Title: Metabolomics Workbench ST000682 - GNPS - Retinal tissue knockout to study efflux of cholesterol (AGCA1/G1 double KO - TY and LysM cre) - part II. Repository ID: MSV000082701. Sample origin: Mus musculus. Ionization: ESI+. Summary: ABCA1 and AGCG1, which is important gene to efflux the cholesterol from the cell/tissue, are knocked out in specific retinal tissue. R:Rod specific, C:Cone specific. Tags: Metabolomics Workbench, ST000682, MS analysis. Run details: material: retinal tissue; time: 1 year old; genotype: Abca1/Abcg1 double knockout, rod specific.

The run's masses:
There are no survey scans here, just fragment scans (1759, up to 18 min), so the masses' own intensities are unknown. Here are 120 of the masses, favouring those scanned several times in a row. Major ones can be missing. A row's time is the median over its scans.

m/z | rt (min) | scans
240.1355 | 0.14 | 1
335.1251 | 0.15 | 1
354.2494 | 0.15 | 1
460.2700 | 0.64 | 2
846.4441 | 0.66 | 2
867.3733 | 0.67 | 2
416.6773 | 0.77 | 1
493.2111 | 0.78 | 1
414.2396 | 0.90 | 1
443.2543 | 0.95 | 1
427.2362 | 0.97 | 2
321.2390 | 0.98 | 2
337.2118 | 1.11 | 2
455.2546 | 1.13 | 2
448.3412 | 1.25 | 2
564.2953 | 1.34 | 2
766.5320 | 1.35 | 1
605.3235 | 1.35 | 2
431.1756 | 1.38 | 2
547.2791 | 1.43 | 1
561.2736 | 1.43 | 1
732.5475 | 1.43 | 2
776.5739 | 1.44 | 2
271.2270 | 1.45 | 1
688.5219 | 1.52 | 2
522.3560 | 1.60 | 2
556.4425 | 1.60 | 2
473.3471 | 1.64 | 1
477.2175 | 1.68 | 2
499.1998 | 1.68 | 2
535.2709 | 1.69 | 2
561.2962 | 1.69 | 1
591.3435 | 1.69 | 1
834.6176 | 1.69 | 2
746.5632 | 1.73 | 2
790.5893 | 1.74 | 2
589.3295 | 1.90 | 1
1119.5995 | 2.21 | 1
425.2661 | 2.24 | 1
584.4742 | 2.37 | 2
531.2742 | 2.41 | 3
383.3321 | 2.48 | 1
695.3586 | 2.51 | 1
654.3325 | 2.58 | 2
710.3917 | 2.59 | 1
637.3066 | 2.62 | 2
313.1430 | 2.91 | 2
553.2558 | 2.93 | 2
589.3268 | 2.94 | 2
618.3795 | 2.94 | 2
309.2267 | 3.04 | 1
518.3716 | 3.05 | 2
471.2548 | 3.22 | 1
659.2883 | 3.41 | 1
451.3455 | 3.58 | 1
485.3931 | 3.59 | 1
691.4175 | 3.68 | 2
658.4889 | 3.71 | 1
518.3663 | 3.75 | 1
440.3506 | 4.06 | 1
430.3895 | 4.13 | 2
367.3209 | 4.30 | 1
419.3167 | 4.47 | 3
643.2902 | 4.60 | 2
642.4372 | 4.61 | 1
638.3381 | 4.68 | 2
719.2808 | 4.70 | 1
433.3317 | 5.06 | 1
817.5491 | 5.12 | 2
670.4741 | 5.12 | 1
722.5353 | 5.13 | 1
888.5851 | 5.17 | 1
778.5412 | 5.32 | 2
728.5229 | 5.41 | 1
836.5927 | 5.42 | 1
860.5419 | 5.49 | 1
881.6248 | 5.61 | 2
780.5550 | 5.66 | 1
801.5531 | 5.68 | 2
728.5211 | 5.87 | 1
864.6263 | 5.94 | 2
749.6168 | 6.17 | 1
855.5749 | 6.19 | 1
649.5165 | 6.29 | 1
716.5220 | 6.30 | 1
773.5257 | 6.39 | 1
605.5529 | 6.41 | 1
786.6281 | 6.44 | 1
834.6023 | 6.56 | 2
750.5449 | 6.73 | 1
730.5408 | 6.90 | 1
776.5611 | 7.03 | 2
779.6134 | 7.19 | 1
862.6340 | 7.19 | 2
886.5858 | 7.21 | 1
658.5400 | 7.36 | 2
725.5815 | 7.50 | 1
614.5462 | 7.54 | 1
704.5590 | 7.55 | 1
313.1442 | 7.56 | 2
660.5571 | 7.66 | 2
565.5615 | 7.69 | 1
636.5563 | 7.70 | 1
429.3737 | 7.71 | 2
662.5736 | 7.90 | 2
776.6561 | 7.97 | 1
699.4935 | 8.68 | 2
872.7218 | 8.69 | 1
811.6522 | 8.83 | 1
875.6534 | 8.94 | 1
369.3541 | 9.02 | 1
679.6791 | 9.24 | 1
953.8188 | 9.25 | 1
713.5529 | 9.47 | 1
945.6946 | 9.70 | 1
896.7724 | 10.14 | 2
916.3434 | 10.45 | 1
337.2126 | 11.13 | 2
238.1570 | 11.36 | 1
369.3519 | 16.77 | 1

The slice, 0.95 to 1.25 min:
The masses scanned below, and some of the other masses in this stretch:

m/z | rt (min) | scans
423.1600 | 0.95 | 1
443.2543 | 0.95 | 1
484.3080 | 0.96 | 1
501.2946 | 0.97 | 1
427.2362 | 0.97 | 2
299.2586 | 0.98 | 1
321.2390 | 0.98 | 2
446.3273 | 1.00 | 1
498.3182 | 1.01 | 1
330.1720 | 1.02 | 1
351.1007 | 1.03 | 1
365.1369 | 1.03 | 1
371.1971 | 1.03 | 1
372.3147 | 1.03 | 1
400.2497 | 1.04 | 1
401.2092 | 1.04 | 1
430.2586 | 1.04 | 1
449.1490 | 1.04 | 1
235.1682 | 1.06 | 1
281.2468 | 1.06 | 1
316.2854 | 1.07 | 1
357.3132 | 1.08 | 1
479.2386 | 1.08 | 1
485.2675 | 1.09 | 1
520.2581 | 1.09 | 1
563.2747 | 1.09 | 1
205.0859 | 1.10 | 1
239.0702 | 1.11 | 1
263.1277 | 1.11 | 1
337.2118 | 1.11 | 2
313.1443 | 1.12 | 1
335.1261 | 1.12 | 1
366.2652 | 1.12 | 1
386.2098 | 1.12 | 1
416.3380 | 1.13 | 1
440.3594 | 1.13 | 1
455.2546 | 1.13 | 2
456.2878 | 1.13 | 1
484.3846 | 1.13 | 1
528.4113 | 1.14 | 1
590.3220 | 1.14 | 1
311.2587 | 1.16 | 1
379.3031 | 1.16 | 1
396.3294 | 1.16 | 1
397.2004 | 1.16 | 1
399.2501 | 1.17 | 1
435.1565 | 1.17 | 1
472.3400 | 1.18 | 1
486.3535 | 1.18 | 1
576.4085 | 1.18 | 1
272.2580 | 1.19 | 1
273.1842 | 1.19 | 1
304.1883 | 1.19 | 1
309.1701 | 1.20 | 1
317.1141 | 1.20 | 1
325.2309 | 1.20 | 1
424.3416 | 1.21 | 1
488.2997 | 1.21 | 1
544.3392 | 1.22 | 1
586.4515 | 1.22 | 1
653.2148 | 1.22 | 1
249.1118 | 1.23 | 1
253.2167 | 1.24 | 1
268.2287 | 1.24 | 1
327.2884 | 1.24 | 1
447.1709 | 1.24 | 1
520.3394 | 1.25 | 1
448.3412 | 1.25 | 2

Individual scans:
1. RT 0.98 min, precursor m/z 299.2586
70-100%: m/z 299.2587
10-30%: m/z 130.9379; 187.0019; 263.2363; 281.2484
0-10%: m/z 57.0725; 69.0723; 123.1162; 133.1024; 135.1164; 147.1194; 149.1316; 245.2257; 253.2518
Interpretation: Precursor loses H2O to 281.2484.

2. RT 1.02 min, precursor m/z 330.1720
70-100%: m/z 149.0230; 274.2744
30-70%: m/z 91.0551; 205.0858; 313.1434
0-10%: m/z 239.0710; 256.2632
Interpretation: Benzyl butyl phthalate, CCCCOC(=O)c1ccccc1C(=O)OCc1ccccc1 or a close isomer (C19H20O4, [M+NH4]+). Likely class: Benzene and substituted derivatives.
Fragment ions: 91.0551 C7H7+; 149.0230 C8H5O3+; 205.0858 C12H13O3+; 313.1434 C19H21O4+ (NH3 lost)

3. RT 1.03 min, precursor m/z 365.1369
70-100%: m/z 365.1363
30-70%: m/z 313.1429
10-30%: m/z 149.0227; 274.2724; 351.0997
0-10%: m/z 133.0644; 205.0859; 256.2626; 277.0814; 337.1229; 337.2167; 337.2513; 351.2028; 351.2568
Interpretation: Best ion formula, uncertain: C20H22NaO5+. This ion alone may not settle the call.

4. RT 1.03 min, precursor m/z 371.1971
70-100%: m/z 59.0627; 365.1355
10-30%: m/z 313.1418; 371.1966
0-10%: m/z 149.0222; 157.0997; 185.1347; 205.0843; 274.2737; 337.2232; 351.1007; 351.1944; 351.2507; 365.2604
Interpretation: Ion formula C21H27N2O4+; adduct and structure open. This ion alone may not settle the call. Much of the strong signal is not assigned to this ion.

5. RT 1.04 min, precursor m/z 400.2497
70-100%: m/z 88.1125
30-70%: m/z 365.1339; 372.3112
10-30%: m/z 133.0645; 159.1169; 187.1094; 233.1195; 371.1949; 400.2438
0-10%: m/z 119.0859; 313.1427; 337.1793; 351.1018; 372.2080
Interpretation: Fragments with one fitting formula: 159.1169 C12H15+, 119.0859 C9H11+, 88.1125 C5H14N+.

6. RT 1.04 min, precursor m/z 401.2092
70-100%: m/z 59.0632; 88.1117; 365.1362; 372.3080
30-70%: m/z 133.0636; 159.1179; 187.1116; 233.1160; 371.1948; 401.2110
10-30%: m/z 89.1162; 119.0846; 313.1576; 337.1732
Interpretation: Fragments with one fitting formula: 159.1179 C12H15+, 88.1117 C5H14N+.

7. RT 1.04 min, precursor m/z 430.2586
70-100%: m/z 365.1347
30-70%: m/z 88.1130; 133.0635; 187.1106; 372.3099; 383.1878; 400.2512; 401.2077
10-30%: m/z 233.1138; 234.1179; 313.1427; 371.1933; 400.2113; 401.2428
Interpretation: Fragments with one fitting formula: 88.1130 C5H14N+.

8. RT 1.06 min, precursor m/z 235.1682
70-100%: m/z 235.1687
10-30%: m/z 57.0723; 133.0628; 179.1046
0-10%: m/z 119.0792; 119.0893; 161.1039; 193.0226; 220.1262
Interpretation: Ion formula C15H23O2+; adduct and structure open. A better scan would help confirm this.

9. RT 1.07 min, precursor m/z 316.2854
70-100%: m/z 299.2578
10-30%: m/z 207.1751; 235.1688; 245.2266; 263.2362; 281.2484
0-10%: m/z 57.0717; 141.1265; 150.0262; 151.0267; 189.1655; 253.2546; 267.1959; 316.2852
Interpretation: C18H38NO3+; most likely C18H34O3 as [M+NH4]+. No structure assigned.
Chance of each structure for C18H34O3 [M+NH4]+: 10-Oxooctadecanoic acid, CCCCCCCCC(=O)CCCCCCCCC(=O)O (0.11); FA 18:1+1O, CCCCCCCCC1OC1CCCCCCCC(=O)O (0.11); 9-Oxooctadecanoic acid, CCCCCCCCCC(=O)CCCCCCCC(=O)O (0.10); 12-Oxooctadecanoic acid, CCCCCCC(=O)CCCCCCCCCCC(=O)O (0.04); 11-Oxooctadecanoic acid, CCCCCCCC(=O)CCCCCCCCCC(=O)O (0.04); other (0.60)
Fragment ions: 245.2266 C18H29+; 263.2362 C18H31O+ (2 H2O + NH3 lost); 281.2484 C18H33O2+ (H2O + NH3 lost); 299.2578 C18H35O3+ (NH3 lost); 316.2852 C18H38NO3+ (precursor)

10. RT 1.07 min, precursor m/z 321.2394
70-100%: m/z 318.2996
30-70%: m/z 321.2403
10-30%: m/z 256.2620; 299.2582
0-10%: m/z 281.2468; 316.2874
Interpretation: Ion formula C18H34NaO3+; adduct and structure open. This ion alone may not settle the call. Much of the strong signal is not assigned to this ion.

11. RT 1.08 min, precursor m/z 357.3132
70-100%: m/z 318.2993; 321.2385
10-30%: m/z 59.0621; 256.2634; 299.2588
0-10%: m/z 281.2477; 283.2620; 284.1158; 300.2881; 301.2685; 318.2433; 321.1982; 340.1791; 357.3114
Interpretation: Best ion formula, uncertain: C20H41N2O3+. This ion alone may not settle the call.

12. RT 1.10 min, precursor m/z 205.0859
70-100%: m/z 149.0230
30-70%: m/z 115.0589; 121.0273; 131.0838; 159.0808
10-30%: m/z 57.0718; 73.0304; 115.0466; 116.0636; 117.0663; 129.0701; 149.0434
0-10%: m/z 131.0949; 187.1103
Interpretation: Ion formula C12H13O3+; adduct and structure open.

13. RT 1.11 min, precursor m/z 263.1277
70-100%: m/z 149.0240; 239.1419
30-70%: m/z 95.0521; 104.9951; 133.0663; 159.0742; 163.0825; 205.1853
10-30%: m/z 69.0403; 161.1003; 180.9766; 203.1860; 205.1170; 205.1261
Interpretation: Best ion formula, uncertain: C15H19O4+. Much of the strong signal is not assigned to this ion.

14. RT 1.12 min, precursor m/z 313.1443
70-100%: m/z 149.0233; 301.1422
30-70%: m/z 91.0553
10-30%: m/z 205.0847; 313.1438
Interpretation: Likely Benzyl butyl phthalate, CCCCOC(=O)c1ccccc1C(=O)OCc1ccccc1 or a close isomer (C19H20O4, [M+H]+).
Chance of each structure for C19H20O4 [M+H]+: Benzyl butyl phthalate, CCCCOC(=O)c1ccccc1C(=O)OCc1ccccc1 (0.21); other (0.79)
Fragment ions: 91.0553 C7H7+; 149.0233 C8H5O3+; 313.1438 C19H21O4+ (precursor)

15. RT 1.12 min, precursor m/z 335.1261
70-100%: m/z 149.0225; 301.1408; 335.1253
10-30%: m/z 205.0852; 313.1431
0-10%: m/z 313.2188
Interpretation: Appears at about the same time as scan 14, and the two masses fit one molecule, C19H20O4, as [M+H]+ there and [M+Na]+ here. The ion is then C19H20NaO4+.

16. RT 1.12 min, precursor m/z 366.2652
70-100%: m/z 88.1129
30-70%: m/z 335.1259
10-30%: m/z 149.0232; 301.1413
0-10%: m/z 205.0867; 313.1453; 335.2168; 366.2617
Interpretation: Best ion formula, uncertain: C21H36NO4+. A better scan would help confirm this.
Fragment ions: 88.1129 C5H14N+; 149.0232 C8H5O3+; 366.2617 C21H36NO4+ (precursor)

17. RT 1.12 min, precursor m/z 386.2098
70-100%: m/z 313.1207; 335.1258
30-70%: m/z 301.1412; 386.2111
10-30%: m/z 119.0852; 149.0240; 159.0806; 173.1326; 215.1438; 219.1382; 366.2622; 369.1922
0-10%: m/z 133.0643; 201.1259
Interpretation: Fragments with one fitting formula: 173.1326 C13H17+, 119.0852 C9H11+.

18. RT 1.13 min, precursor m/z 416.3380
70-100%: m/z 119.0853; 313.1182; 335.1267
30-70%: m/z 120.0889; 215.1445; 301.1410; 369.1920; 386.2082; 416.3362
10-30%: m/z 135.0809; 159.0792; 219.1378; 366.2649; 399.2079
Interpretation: Fragments with one fitting formula: 135.0809 C9H11O+, 119.0853 C9H11+.

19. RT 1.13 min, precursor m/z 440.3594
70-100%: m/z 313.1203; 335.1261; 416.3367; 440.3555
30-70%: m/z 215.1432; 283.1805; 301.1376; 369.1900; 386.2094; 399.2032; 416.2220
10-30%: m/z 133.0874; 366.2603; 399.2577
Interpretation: Not annotated.

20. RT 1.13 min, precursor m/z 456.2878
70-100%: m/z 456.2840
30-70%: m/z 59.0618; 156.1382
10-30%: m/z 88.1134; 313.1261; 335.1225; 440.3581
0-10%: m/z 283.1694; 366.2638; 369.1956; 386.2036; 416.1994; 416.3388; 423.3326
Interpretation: No annotation.

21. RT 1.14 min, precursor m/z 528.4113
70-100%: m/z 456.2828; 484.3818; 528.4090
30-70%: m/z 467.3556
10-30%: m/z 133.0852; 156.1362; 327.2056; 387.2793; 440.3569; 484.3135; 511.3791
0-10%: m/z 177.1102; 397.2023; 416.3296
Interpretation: Best ion formula, uncertain: C26H58NO9+. The call may need more than this one scan.

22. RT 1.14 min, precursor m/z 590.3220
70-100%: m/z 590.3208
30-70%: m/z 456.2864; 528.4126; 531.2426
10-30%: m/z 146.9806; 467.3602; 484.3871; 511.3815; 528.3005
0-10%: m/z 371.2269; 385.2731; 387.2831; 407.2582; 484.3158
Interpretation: Best ion formula, uncertain: C30H50NNaO7P+.

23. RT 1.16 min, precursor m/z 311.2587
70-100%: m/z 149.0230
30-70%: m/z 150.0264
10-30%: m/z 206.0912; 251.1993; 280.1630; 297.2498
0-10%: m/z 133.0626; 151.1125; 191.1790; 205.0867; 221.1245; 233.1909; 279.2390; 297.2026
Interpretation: Best ion formula, uncertain: C19H35O3+.

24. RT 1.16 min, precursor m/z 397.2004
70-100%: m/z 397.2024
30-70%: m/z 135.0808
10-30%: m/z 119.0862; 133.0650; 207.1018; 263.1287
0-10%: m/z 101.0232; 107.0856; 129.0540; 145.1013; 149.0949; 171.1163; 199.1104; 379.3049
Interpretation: Best ion formula, uncertain: C24H29O5+.
Chance of each structure for C24H30O6 [M+H-H2O]+: Dimethyldibenzylidene sorbitol, Cc1ccc(C2OC3COC(c4ccc(C)c(C)c4)OC3C(C(O)CO)O2)cc1C (0.10); Cc1cc(C)cc(C2OC3COC(c4cc(C)cc(C)c4)OC3C(C(O)CO)O2)c1 (0.03); other (0.87)
Fragment ions: 101.0232 C4H5O3+; 107.0856 C8H11+; 119.0862 C9H11+; 129.0540 C6H9O3+; 133.0650 C9H9O+; 135.0808 C9H11O+; 145.1013 C11H13+; 171.1163 C13H15+; 207.1018 C12H15O3+; 263.1287 C15H19O4+; 397.2024 C24H29O5+ (precursor)

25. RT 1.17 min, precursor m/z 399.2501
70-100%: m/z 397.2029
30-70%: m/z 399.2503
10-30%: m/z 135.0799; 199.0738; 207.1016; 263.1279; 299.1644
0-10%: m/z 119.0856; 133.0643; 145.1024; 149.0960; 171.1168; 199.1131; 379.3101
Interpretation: Best ion formula, uncertain: C18H40O7P+. A better scan would help confirm this.

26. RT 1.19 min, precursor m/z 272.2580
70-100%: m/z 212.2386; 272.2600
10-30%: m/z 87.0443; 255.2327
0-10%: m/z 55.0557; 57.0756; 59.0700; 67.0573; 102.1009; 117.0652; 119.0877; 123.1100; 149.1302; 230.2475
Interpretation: C16H34NO2+; most likely C16H33NO2 as [M+H]+. No structure assigned. A better scan would help confirm this.
Fragment ions: 87.0443 C4H7O2+; 212.2386 C14H30N+ (C2H4O2 lost); 230.2475 C14H32NO+ (C2H2O lost); 255.2327 C16H31O2+ (NH3 lost); 272.2600 C16H34NO2+ (precursor)

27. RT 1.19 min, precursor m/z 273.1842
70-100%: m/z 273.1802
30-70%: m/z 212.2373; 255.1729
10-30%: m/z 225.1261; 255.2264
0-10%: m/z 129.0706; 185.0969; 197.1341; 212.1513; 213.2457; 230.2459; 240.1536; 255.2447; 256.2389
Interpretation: Precursor loses H2O to 255.1729. Fragments with one fitting formula: 129.0706 C10H9+.

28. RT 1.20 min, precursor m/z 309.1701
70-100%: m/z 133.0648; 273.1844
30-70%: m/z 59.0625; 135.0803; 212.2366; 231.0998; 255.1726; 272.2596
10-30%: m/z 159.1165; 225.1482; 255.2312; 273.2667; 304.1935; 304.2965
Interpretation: Fragments with one fitting formula: 159.1165 C12H15+.

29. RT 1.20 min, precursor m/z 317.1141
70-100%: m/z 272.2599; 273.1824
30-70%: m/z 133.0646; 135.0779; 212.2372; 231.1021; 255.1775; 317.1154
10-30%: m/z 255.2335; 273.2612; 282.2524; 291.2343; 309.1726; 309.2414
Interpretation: Best ion formula, uncertain: C16H22KO4+. A better scan would help confirm this. Much of the strong signal is not assigned to this ion.

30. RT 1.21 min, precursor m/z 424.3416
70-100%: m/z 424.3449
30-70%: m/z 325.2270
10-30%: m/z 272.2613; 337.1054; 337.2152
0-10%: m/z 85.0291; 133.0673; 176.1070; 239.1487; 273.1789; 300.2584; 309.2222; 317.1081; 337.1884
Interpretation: Fragments with one fitting formula: 85.0291 C4H5O2+.

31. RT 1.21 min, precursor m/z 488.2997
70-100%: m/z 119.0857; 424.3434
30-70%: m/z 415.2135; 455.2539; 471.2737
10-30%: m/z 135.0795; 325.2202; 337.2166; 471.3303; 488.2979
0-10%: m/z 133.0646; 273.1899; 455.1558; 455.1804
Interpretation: Precursor loses NH3 to 471.2737. Fragments with one fitting formula: 119.0857 C9H11+.

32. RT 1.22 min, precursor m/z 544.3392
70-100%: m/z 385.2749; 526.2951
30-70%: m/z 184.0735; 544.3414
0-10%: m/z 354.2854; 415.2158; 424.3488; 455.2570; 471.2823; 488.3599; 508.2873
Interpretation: Probably LPC 20:4, C28H50NO7P, as [M+H]+.
Fragment ions: 184.0735 C5H15NO4P+; 385.2749 C25H37O3+; 544.3414 C28H51NO7P+ (precursor)

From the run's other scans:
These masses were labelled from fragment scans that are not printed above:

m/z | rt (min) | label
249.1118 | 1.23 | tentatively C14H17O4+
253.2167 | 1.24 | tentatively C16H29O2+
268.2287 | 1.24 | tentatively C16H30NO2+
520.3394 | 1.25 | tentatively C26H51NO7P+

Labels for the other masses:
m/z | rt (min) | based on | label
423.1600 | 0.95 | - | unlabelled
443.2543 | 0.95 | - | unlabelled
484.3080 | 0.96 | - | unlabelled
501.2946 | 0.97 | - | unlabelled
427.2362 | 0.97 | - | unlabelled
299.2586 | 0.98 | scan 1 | unlabelled
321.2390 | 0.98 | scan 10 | probably C18H34NaO3+ (the spectrum may be mixed)
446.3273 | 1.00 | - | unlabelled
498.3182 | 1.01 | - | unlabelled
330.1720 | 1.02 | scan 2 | Benzyl butyl phthalate or an isomer, C19H20O4 [M+NH4]+, usually a lab contaminant
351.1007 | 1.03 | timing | probably [M+K]+ of the molecule that gives 330.1720 (Benzyl butyl phthalate or an isomer), usually a lab contaminant
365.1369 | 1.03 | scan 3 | tentatively C20H22NaO5+
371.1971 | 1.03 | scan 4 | probably C21H27N2O4+ (the spectrum may be mixed)
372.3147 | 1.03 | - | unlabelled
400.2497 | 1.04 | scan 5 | unlabelled
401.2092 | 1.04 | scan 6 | unlabelled
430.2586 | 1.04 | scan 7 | unlabelled
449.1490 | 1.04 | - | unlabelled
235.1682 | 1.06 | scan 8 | probably C15H23O2+
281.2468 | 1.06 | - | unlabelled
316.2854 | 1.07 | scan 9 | probably C18H34O3 [M+NH4]+
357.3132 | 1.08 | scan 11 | tentatively C20H41N2O3+
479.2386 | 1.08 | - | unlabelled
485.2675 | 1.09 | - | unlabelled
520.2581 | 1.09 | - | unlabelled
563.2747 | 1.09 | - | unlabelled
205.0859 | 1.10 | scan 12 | probably C12H13O3+
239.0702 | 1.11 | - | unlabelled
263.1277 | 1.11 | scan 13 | tentatively C15H19O4+ (the spectrum may be mixed)
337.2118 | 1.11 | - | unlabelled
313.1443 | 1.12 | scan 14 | likely Benzyl butyl phthalate or an isomer, C19H20O4 [M+H]+, usually a lab contaminant
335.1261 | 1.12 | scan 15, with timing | probably [M+Na]+ of the molecule that gives 313.1443 (likely Benzyl butyl phthalate or an isomer), usually a lab contaminant
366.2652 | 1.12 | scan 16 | tentatively C21H36NO4+
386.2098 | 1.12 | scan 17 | unlabelled
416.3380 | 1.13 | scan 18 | unlabelled
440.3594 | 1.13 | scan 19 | unlabelled
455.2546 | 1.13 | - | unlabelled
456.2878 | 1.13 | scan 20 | unlabelled
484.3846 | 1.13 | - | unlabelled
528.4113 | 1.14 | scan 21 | tentatively C26H58NO9+
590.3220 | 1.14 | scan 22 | tentatively C30H50NNaO7P+
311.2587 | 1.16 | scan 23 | tentatively C19H35O3+
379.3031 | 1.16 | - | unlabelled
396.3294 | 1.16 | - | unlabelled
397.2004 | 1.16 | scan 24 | tentatively C24H29O5+
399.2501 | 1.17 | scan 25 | tentatively C18H40O7P+
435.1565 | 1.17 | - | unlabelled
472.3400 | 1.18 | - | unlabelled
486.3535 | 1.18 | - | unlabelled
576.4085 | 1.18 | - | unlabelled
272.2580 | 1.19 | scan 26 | probably C16H33NO2 [M+H]+
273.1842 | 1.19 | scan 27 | unlabelled
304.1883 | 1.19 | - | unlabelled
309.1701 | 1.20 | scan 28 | unlabelled
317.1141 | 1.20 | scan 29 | tentatively C16H22KO4+ (the spectrum may be mixed)
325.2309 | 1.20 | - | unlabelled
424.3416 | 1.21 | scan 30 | unlabelled
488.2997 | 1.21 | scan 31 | unlabelled
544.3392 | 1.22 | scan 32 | likely LPC 20:4, C28H50NO7P [M+H]+
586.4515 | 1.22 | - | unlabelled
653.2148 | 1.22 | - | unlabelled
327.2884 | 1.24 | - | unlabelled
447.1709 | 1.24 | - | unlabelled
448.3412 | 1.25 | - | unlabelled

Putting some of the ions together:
- At 1.02 min, 2 masses probably come from one molecule, Benzyl butyl phthalate or an isomer (C19H20O4), usually a lab contaminant: 330.1720 [M+NH4]+ and 351.1007 [M+K]+.
- At 1.12 min, 2 masses probably come from one molecule, likely Benzyl butyl phthalate or an isomer (C19H20O4), usually a lab contaminant: 313.1443 [M+H]+ and 335.1261 [M+Na]+.